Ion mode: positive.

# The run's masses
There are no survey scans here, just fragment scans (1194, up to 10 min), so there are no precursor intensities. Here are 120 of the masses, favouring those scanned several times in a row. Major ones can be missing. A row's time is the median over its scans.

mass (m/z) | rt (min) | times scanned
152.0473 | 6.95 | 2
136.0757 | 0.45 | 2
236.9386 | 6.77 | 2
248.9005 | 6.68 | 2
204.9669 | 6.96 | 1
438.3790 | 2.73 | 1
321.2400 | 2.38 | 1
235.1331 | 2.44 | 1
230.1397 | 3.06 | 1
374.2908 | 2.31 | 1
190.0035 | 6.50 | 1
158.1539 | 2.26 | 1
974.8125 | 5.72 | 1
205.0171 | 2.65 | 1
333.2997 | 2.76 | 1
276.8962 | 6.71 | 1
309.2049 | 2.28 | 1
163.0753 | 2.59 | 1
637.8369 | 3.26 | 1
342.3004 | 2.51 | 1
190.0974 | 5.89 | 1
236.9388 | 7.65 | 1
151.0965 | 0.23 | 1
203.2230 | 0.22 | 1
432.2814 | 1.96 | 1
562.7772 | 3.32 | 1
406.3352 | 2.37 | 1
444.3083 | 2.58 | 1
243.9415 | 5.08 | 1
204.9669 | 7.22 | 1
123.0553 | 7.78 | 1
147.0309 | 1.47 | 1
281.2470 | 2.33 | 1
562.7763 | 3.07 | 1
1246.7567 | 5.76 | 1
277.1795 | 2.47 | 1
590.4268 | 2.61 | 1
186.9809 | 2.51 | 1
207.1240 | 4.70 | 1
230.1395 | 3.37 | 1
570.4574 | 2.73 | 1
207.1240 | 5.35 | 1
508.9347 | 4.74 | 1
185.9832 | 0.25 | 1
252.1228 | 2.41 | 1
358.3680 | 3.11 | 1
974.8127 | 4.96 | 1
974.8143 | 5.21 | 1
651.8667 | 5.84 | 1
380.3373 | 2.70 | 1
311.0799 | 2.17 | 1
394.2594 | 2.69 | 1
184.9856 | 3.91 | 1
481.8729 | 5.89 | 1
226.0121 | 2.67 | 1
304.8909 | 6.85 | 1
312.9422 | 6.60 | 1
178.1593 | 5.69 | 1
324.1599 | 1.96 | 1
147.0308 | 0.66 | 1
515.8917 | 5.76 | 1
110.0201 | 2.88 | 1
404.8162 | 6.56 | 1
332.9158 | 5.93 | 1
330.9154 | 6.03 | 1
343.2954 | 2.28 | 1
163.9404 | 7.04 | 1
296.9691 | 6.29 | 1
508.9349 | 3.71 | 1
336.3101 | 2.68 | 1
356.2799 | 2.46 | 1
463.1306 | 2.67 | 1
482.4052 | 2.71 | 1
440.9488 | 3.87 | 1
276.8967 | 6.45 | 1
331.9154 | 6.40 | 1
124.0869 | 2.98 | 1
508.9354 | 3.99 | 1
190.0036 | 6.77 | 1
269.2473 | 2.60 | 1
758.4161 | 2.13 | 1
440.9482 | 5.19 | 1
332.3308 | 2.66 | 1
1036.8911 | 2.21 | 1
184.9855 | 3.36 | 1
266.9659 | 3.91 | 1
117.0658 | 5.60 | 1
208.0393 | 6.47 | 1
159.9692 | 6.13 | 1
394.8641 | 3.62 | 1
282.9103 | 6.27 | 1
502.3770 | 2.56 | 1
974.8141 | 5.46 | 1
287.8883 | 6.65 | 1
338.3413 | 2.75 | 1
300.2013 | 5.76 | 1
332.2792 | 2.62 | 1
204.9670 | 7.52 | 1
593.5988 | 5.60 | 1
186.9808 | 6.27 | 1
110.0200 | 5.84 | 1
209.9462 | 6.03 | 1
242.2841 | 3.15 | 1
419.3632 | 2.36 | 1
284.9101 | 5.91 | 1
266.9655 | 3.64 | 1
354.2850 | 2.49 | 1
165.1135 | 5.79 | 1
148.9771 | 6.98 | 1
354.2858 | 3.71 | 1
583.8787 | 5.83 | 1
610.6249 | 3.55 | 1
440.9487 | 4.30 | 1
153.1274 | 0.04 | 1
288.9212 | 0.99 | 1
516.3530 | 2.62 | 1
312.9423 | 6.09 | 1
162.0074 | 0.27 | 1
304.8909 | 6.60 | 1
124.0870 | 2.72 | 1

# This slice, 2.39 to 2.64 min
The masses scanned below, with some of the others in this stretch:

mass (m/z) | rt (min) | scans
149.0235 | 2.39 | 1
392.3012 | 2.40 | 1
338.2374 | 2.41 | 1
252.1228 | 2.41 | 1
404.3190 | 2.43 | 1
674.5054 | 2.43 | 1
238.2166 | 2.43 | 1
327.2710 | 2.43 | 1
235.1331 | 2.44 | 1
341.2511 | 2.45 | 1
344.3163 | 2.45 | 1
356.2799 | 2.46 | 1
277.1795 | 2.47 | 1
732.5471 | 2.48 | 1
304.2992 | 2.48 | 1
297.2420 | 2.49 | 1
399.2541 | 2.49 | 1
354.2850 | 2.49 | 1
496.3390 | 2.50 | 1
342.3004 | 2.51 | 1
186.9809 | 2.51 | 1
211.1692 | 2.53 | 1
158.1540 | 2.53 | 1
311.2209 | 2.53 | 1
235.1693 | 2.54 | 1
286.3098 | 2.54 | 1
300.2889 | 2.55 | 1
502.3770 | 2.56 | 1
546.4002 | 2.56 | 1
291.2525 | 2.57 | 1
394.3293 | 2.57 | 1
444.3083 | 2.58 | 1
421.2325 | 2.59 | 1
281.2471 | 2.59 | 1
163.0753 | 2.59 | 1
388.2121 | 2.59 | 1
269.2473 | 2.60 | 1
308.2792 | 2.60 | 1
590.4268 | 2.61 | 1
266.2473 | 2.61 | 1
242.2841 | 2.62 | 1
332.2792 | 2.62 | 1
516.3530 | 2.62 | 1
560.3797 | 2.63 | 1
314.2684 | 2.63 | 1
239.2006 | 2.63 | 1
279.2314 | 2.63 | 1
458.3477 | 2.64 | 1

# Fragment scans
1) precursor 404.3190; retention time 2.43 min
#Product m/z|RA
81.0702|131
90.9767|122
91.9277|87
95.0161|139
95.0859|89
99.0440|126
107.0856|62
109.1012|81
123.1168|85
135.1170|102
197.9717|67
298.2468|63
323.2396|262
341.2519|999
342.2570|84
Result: Ranked ion formulas (unconfirmed): C22H46NO3S+, score 0.64. If right, neutral C22H45NO3S, [M+H]+. Assuming C22H46NO3S+: assigned product ions: 341.2519 C20H37O2S+, 323.2396 C20H35OS+, 135.1170 C10H15+, 123.1168 C9H15+, 109.1012 C8H13+, 107.0856 C8H11+, 99.0440 C5H7O2+, 95.0859 C7H11+, 95.0161 C2H7O2S+, 81.0702 C6H9+.

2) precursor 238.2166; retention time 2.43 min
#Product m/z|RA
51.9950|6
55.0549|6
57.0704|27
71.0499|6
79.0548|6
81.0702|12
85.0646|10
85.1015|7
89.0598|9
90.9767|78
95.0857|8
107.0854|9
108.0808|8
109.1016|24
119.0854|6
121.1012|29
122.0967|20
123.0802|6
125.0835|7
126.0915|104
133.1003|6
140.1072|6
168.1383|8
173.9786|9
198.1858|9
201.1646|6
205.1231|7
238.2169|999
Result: Ion formula C15H28NO+; adduct and structure open.
Peak assignments:
- 238.2169: precursor
- 198.1858: C12H24NO+
- 168.1383: C10H18NO+
- 140.1072: C8H14NO+
- 126.0915: C7H12NO+
- 123.0802: C8H11O+
- 122.0967: C8H12N+
- 121.1012: C9H13+
- 119.0854: C9H11+
- 109.1016: C8H13+
- 108.0808: C7H10N+
- 107.0854: C8H11+
- 95.0857: C7H11+
- 85.1015: C6H13+
- 85.0646: C5H9O+
- 81.0702: C6H9+
- 79.0548: C6H7+
- 71.0499: C4H7O+
- 57.0704: C4H9+
- 55.0549: C4H7+

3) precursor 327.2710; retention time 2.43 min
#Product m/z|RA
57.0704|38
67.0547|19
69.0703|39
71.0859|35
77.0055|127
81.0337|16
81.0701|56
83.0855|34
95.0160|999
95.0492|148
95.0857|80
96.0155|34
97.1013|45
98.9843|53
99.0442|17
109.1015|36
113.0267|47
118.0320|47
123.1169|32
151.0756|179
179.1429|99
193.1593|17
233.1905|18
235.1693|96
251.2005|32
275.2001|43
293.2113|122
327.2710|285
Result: Unknown.

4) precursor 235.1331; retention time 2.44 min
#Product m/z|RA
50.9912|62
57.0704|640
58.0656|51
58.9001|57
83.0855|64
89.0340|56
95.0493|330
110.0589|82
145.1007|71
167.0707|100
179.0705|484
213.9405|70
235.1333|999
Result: Ion formula C14H19O3+; adduct and structure open.
Peak assignments:
- 235.1333: precursor
- 179.0705: C10H11O3+
- 167.0707: C9H11O3+
- 145.1007: C11H13+
- 95.0493: C6H7O+
- 83.0855: C6H11+
- 57.0704: C4H9+

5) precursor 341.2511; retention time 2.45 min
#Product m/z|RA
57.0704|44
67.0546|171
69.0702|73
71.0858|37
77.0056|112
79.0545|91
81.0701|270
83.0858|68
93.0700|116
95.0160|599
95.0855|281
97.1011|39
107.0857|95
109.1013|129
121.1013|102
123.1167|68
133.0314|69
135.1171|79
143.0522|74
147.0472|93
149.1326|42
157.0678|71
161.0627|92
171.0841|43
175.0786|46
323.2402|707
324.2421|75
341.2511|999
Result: The ion is best explained as C20H37O2S+.
Peak assignments:
- 341.2511: precursor
- 323.2402: C20H35OS+
- 175.0786: C8H15O2S+
- 171.0841: C9H15OS+
- 161.0627: C7H13O2S+
- 157.0678: C8H13OS+
- 149.1326: C11H17+
- 147.0472: C6H11O2S+
- 143.0522: C7H11OS+
- 135.1171: C10H15+
- 133.0314: C5H9O2S+
- 123.1167: C9H15+
- 121.1013: C9H13+
- 109.1013: C8H13+
- 107.0857: C8H11+
- 97.1011: C7H13+
- 95.0855: C7H11+
- 95.0160: C2H7O2S+
- 93.0700: C7H9+
- 83.0858: C6H11+
- 81.0701: C6H9+
- 79.0545: C6H7+
- 77.0056: C2H5OS+
- 71.0858: C5H11+
- 69.0702: C5H9+
- 67.0546: C5H7+
- 57.0704: C4H9+

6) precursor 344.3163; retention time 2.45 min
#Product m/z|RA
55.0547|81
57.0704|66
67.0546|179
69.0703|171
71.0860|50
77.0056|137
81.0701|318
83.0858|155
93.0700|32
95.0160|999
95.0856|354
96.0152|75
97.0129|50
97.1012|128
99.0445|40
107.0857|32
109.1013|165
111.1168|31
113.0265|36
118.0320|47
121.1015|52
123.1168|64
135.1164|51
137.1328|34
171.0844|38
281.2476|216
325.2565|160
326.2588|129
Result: C20H42NO3+; most likely C20H38O3 as [M+NH4]+. No structure assigned.
Peak assignments:
- 281.2476: C18H33O2+
- 135.1164: C10H15+
- 123.1168: C9H15+
- 121.1015: C9H13+
- 109.1013: C8H13+
- 97.1012: C7H13+
- 95.0856: C7H11+
- 83.0858: C6H11+
- 81.0701: C6H9+
- 71.0860: C5H11+
- 69.0703: C5H9+
- 67.0546: C5H7+
- 57.0704: C4H9+
- 55.0547: C4H7+

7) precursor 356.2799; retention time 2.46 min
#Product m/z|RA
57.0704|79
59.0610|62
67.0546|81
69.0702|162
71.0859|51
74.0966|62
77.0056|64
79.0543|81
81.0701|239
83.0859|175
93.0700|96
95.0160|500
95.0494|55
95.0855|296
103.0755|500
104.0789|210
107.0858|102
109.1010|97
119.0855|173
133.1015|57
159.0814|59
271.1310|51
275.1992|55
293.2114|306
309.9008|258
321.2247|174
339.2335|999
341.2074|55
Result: Ion formula probably C20H38NO4+. Some main peaks are unassigned, so the spectrum may be mixed.

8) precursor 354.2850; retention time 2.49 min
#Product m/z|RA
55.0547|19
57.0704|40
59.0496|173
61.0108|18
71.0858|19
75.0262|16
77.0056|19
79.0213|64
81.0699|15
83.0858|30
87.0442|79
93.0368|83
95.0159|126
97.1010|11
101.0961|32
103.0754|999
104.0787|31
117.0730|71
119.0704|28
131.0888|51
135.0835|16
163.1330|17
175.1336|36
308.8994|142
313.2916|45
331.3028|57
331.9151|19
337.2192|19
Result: C17H40NO6+; most likely C17H36O6 as [M+NH4]+. No structure assigned. Class: Organooxygen compounds.
Peak assignments:
- 103.0754: C5H11O2+
- 87.0442: C4H7O2+
- 59.0496: C3H7O+
- 57.0704: C4H9+
Chance of each structure for C17H36O6 [M+NH4]+:
- CCCCOCCOCCOCOCCOCCOCCCC (0.39)
- other (0.61)

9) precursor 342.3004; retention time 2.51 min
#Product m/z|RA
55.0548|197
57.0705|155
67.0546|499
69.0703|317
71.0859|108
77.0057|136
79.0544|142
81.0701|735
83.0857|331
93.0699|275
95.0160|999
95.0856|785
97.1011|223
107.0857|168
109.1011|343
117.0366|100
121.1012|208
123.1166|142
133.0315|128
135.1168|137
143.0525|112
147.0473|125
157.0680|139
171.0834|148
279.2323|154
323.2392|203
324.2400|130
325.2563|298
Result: Ion formula C20H40NO3+; adduct and structure open.
Peak assignments:
- 279.2323: C18H31O2+
- 135.1168: C10H15+
- 123.1166: C9H15+
- 121.1012: C9H13+
- 109.1011: C8H13+
- 107.0857: C8H11+
- 97.1011: C7H13+
- 95.0856: C7H11+
- 93.0699: C7H9+
- 83.0857: C6H11+
- 81.0701: C6H9+
- 79.0544: C6H7+
- 71.0859: C5H11+
- 69.0703: C5H9+
- 67.0546: C5H7+
- 57.0705: C4H9+
- 55.0548: C4H7+

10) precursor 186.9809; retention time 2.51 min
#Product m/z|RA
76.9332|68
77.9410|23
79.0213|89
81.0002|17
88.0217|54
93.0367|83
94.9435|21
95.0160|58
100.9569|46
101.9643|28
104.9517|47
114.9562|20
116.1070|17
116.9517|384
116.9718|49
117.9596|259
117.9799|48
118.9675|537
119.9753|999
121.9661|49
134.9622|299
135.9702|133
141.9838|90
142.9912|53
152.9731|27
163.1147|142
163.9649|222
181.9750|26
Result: Likely inorganic or metal-containing ion.

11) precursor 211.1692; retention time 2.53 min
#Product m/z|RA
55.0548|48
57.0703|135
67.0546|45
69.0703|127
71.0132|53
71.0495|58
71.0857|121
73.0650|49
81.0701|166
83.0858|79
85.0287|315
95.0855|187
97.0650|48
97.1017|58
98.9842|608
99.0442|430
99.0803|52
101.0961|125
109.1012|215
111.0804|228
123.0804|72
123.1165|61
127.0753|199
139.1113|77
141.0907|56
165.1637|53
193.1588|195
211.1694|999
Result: Ion formula C13H23O2+; adduct and structure open. This scan alone may not settle the call.
Peak assignments:
- 211.1694: precursor
- 193.1588: C13H21O+
- 165.1637: C12H21+
- 141.0907: C8H13O2+
- 139.1113: C9H15O+
- 127.0753: C7H11O2+
- 123.1165: C9H15+
- 123.0804: C8H11O+
- 111.0804: C7H11O+
- 109.1012: C8H13+
- 101.0961: C6H13O+
- 99.0803: C6H11O+
- 99.0442: C5H7O2+
- 97.1017: C7H13+
- 97.0650: C6H9O+
- 95.0855: C7H11+
- 85.0287: C4H5O2+
- 83.0858: C6H11+
- 81.0701: C6H9+
- 73.0650: C4H9O+
- 71.0857: C5H11+
- 71.0495: C4H7O+
- 71.0132: C3H3O2+
- 69.0703: C5H9+
- 67.0546: C5H7+
- 57.0703: C4H9+
- 55.0548: C4H7+

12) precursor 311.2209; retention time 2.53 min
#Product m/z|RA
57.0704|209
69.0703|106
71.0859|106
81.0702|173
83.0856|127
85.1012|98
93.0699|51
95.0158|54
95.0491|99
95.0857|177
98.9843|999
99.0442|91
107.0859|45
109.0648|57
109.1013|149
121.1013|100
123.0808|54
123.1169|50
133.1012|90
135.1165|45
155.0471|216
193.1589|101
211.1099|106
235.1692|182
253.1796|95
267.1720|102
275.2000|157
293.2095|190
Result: Ion formula probably C18H31O4+.

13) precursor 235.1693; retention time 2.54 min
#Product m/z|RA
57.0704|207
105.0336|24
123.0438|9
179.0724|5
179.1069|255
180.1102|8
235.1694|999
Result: [M+H]+ of C15H22O2; a weak lead is 3,5-Ditert-butyl-4-hydroxybenzaldehyde, CC(C)(C)c1cc(C=O)cc(C(C)(C)C)c1O or something close to it.
Peak assignments:
- 235.1694: precursor
- 179.1069: C11H15O2+
- 105.0336: C7H5O+
- 57.0704: C4H9+
Chance of each structure for C15H22O2 [M+H]+:
- 3,5-Ditert-butyl-4-hydroxybenzaldehyde, CC(C)(C)c1cc(C=O)cc(C(C)(C)C)c1O (0.44)
- 3,5-Di-tert-butylsalicylaldehyde, CC(C)(C)c1cc(C=O)c(O)c(C(C)(C)C)c1 (0.06)
- other (0.50)

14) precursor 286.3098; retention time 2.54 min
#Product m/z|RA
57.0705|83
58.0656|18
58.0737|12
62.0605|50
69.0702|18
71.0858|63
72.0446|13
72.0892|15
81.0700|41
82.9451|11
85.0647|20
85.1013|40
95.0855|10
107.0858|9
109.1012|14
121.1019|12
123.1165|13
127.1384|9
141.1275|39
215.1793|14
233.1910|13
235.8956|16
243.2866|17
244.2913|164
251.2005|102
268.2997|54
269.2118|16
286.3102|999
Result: C18H40NO+; most likely C18H39NO as [M+H]+. No structure assigned. This scan alone may not settle the call.
Peak assignments:
- 286.3102: precursor
- 268.2997: C18H38N+
- 141.1275: C9H17O+
- 123.1165: C9H15+
- 109.1012: C8H13+
- 95.0855: C7H11+
- 85.1013: C6H13+
- 85.0647: C5H9O+
- 81.0700: C6H9+
- 71.0858: C5H11+
- 69.0702: C5H9+
- 62.0605: C2H8NO+
- 58.0656: C3H8N+
- 57.0705: C4H9+

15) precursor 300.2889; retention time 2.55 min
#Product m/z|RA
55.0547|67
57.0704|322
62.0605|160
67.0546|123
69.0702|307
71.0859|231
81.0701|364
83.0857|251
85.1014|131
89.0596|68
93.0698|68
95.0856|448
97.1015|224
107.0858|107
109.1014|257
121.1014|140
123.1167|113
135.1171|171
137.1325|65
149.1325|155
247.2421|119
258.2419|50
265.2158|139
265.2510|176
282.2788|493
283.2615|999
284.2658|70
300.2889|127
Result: Ion formula C18H38NO2+; adduct and structure open.
Peak assignments:
- 300.2889: precursor
- 282.2788: C18H36NO+
- 258.2419: C15H32NO2+
- 247.2421: C18H31+
- 149.1325: C11H17+
- 137.1325: C10H17+
- 135.1171: C10H15+
- 123.1167: C9H15+
- 121.1014: C9H13+
- 109.1014: C8H13+
- 107.0858: C8H11+
- 97.1015: C7H13+
- 95.0856: C7H11+
- 93.0698: C7H9+
- 85.1014: C6H13+
- 83.0857: C6H11+
- 81.0701: C6H9+
- 71.0859: C5H11+
- 69.0702: C5H9+
- 67.0546: C5H7+
- 57.0704: C4H9+
- 55.0547: C4H7+

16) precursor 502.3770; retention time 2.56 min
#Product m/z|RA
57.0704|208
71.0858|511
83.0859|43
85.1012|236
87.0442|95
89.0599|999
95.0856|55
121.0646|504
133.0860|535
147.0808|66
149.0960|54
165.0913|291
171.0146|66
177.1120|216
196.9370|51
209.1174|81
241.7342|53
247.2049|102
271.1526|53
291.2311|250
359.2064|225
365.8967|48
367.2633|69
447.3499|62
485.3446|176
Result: C27H52NO7+; most likely C27H48O7 as [M+NH4]+. No structure assigned. Class: Benzene and substituted derivatives.
Peak assignments:
- 359.2064: C18H31O7+
- 247.2049: C17H27O+
- 209.1174: C12H17O3+
- 165.0913: C10H13O2+
- 149.0960: C10H13O+
- 147.0808: C10H11O+
- 121.0646: C8H9O+
- 95.0856: C7H11+
- 87.0442: C4H7O2+
- 85.1012: C6H13+
- 83.0859: C6H11+
- 71.0858: C5H11+
- 57.0704: C4H9+
Chance of each structure for C27H48O7 [M+NH4]+:
- CCCCCCC(C)(C)c1ccc(OCCOCCOCCOCCOCCOCCO)cc1 (0.21)
- CCCCCCCCCc1ccc(OCCOCCOCCOCCOCCOCCO)cc1 (0.14)
- other (0.65)

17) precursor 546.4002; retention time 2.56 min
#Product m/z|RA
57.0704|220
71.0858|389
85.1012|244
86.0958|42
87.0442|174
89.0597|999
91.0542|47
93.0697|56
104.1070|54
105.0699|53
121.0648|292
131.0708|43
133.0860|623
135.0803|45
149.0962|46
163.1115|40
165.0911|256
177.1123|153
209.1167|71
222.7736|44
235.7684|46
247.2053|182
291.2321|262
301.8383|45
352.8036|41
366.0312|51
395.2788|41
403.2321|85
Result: Ion formula C29H56NO8+; adduct and structure open. Class: Phenol ethers.
Peak assignments:
- 403.2321: C20H35O8+
- 291.2321: C19H31O2+
- 247.2053: C17H27O+
- 209.1167: C12H17O3+
- 165.0911: C10H13O2+
- 149.0962: C10H13O+
- 135.0803: C9H11O+
- 131.0708: C6H11O3+
- 121.0648: C8H9O+
- 105.0699: C8H9+
- 93.0697: C7H9+
- 91.0542: C7H7+
- 87.0442: C4H7O2+
- 85.1012: C6H13+
- 71.0858: C5H11+
- 57.0704: C4H9+

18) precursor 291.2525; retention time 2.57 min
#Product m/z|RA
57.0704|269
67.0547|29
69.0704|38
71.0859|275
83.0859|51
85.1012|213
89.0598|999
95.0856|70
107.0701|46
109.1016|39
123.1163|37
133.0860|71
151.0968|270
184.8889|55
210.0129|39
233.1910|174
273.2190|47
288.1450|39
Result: [M+H]+ of C16H34O4; a weak lead is 2-[2-(2-decoxyethoxy)ethoxy]ethanol, CCCCCCCCCCOCCOCCOCCO or something close to it. Class: Organooxygen compounds.
Peak assignments:
- 151.0968: C6H15O4+
- 107.0701: C4H11O3+
- 95.0856: C7H11+
- 85.1012: C6H13+
- 83.0859: C6H11+
- 71.0859: C5H11+
- 57.0704: C4H9+

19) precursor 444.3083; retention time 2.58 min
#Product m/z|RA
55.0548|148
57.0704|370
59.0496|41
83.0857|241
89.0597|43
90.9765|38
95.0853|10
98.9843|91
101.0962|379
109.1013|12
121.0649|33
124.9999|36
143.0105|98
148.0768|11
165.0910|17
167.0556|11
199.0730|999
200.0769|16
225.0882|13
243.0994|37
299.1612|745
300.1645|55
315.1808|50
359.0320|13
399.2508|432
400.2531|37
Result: C20H47NO7P+; most likely C20H43O7P as [M+NH4]+. No structure assigned. Class: Organic phosphoric acids and derivatives.
Peak assignments:
- 399.2508: C18H40O7P+
- 299.1612: C12H28O6P+
- 199.0730: C6H16O5P+
- 143.0105: C2H8O5P+
- 101.0962: C6H13O+
- 98.9843: H4O4P+
- 89.0597: C4H9O2+
- 83.0857: C6H11+
- 59.0496: C3H7O+
- 57.0704: C4H9+
- 55.0548: C4H7+

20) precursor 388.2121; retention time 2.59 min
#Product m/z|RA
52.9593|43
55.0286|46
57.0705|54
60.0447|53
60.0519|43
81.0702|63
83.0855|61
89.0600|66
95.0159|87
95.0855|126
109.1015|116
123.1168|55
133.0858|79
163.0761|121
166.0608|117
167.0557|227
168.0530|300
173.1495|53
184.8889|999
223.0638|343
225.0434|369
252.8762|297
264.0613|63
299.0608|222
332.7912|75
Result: Likely siloxane background ion. This scan alone may not settle the call.

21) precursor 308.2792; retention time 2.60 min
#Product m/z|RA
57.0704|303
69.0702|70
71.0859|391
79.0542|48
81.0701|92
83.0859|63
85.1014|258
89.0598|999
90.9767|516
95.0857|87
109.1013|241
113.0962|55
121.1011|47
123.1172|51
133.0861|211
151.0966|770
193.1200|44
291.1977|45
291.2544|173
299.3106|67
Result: Comes out with scan 18, and together they fit one molecule, C16H34O4, as [M+H]+ there and [M+NH4]+ here. [M+NH4]+ of C16H34O4; a weak lead is 2-[2-(2-decoxyethoxy)ethoxy]ethanol, CCCCCCCCCCOCCOCCOCCO or something close to it. Class: Organooxygen compounds.
Peak assignments:
- 291.2544: C16H35O4+
- 151.0966: C6H15O4+
- 123.1172: C9H15+
- 121.1011: C9H13+
- 113.0962: C7H13O+
- 109.1013: C8H13+
- 95.0857: C7H11+
- 85.1014: C6H13+
- 83.0859: C6H11+
- 81.0701: C6H9+
- 79.0542: C6H7+
- 71.0859: C5H11+
- 69.0702: C5H9+
- 57.0704: C4H9+
Chance of each structure for C16H34O4 [M+NH4]+:
- 2-[2-(2-decoxyethoxy)ethoxy]ethanol, CCCCCCCCCCOCCOCCOCCO (0.38)
- 2-[2-[2-(7-methylnonoxy)ethoxy]ethoxy]ethanol, CCC(C)CCCCCCOCCOCCOCCO (0.04)
- 2-[2-[2-(8-methylnonoxy)ethoxy]ethoxy]ethanol, CC(C)CCCCCCCOCCOCCOCCO (0.04)
- other (0.54)

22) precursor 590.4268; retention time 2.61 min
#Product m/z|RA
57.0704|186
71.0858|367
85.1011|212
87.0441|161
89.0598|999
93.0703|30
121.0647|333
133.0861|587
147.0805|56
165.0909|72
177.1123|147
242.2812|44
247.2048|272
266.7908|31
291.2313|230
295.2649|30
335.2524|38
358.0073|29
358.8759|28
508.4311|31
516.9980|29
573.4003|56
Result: [M+NH4]+ of C31H56O9; a weak lead is CCCCCCCCCc1ccc(OCCOCCOCCOCCOCCOCCOCCOCCO)cc1 or something close to it. Class: Phenol ethers.
Peak assignments:
- 573.4003: C31H57O9+
- 291.2313: C19H31O2+
- 247.2048: C17H27O+
- 165.0909: C10H13O2+
- 147.0805: C10H11O+
- 121.0647: C8H9O+
- 87.0441: C4H7O2+
- 85.1011: C6H13+
- 71.0858: C5H11+
- 57.0704: C4H9+
Chance of each structure for C31H56O9 [M+NH4]+:
- CCCCCCCCCc1ccc(OCCOCCOCCOCCOCCOCCOCCOCCO)cc1 (0.25)
- CCCCCCC(C)(C)c1ccc(OCCOCCOCCOCCOCCOCCOCCOCCO)cc1 (0.07)
- CCC(C)CCC(CC)c1ccc(OCCOCCOCCOCCOCCOCCOCCOCCO)cc1 (0.03)
- other (0.65)

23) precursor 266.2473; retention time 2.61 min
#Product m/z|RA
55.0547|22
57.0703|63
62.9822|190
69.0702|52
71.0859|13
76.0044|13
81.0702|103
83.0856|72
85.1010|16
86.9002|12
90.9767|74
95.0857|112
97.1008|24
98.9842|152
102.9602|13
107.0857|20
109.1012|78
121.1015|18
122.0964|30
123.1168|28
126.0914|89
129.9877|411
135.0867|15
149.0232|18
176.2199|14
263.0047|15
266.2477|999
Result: Ion formula probably C17H32NO+.

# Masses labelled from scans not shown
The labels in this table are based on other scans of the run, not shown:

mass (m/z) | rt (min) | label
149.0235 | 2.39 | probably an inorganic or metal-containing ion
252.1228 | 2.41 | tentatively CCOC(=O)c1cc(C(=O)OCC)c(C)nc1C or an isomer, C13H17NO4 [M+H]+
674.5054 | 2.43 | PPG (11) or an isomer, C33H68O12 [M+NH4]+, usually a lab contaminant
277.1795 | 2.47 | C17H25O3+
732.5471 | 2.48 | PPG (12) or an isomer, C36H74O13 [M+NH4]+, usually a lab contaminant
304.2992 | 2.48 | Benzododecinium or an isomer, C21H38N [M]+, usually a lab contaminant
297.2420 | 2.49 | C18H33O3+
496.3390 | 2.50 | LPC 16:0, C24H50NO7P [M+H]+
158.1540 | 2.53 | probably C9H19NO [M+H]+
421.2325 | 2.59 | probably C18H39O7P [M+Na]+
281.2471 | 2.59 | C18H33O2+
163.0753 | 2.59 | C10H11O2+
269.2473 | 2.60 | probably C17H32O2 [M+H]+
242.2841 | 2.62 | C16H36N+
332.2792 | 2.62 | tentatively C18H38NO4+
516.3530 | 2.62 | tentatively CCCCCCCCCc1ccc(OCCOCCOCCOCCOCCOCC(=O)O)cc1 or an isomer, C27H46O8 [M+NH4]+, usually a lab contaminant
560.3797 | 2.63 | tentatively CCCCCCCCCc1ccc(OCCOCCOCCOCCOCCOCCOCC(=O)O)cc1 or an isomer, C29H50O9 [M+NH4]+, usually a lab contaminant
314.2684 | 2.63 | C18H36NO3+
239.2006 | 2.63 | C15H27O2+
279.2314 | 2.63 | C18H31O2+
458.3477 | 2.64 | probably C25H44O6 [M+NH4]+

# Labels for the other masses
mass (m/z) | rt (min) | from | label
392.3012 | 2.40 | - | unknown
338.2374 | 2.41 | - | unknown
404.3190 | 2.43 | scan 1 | unknown
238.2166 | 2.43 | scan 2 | C15H28NO+
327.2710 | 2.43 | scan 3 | unknown
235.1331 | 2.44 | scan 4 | C14H19O3+
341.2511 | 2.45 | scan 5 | C20H37O2S+
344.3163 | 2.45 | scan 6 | probably C20H38O3 [M+NH4]+
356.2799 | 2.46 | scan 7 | tentatively C20H38NO4+ (the spectrum may be mixed)
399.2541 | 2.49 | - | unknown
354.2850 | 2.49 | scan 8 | probably C17H36O6 [M+NH4]+
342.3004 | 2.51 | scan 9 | C20H40NO3+
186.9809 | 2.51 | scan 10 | probably an inorganic or metal-containing ion
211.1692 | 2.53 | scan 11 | probably C13H23O2+
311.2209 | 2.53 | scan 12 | tentatively C18H31O4+
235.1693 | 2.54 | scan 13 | tentatively 3,5-Ditert-butyl-4-hydroxybenzaldehyde or an isomer, C15H22O2 [M+H]+, usually a lab contaminant
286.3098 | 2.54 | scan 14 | probably C18H39NO [M+H]+
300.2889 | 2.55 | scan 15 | C18H38NO2+
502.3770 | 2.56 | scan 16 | probably C27H48O7 [M+NH4]+
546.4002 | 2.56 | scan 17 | C29H56NO8+
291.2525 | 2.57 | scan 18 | tentatively 2-[2-(2-decoxyethoxy)ethoxy]ethanol or an isomer, C16H34O4 [M+H]+, usually a lab contaminant
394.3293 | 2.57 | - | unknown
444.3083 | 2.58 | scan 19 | probably C20H43O7P [M+NH4]+
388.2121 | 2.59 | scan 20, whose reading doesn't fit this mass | unknown
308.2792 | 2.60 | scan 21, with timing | probably [M+NH4]+ of the molecule that gives 291.2525 (tentatively 2-[2-(2-decoxyethoxy)ethoxy]ethanol or an isomer), usually a lab contaminant
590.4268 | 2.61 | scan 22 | tentatively CCCCCCCCCc1ccc(OCCOCCOCCOCCOCCOCCOCCOCCO)cc1 or an isomer, C31H56O9 [M+NH4]+, usually a lab contaminant
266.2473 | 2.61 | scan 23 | tentatively C17H32NO+

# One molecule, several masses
- At 2.57 min, 2 masses probably come from one molecule, tentatively 2-[2-(2-decoxyethoxy)ethoxy]ethanol or an isomer (C16H34O4), usually a lab contaminant: 291.2525 [M+H]+ and 308.2792 [M+NH4]+.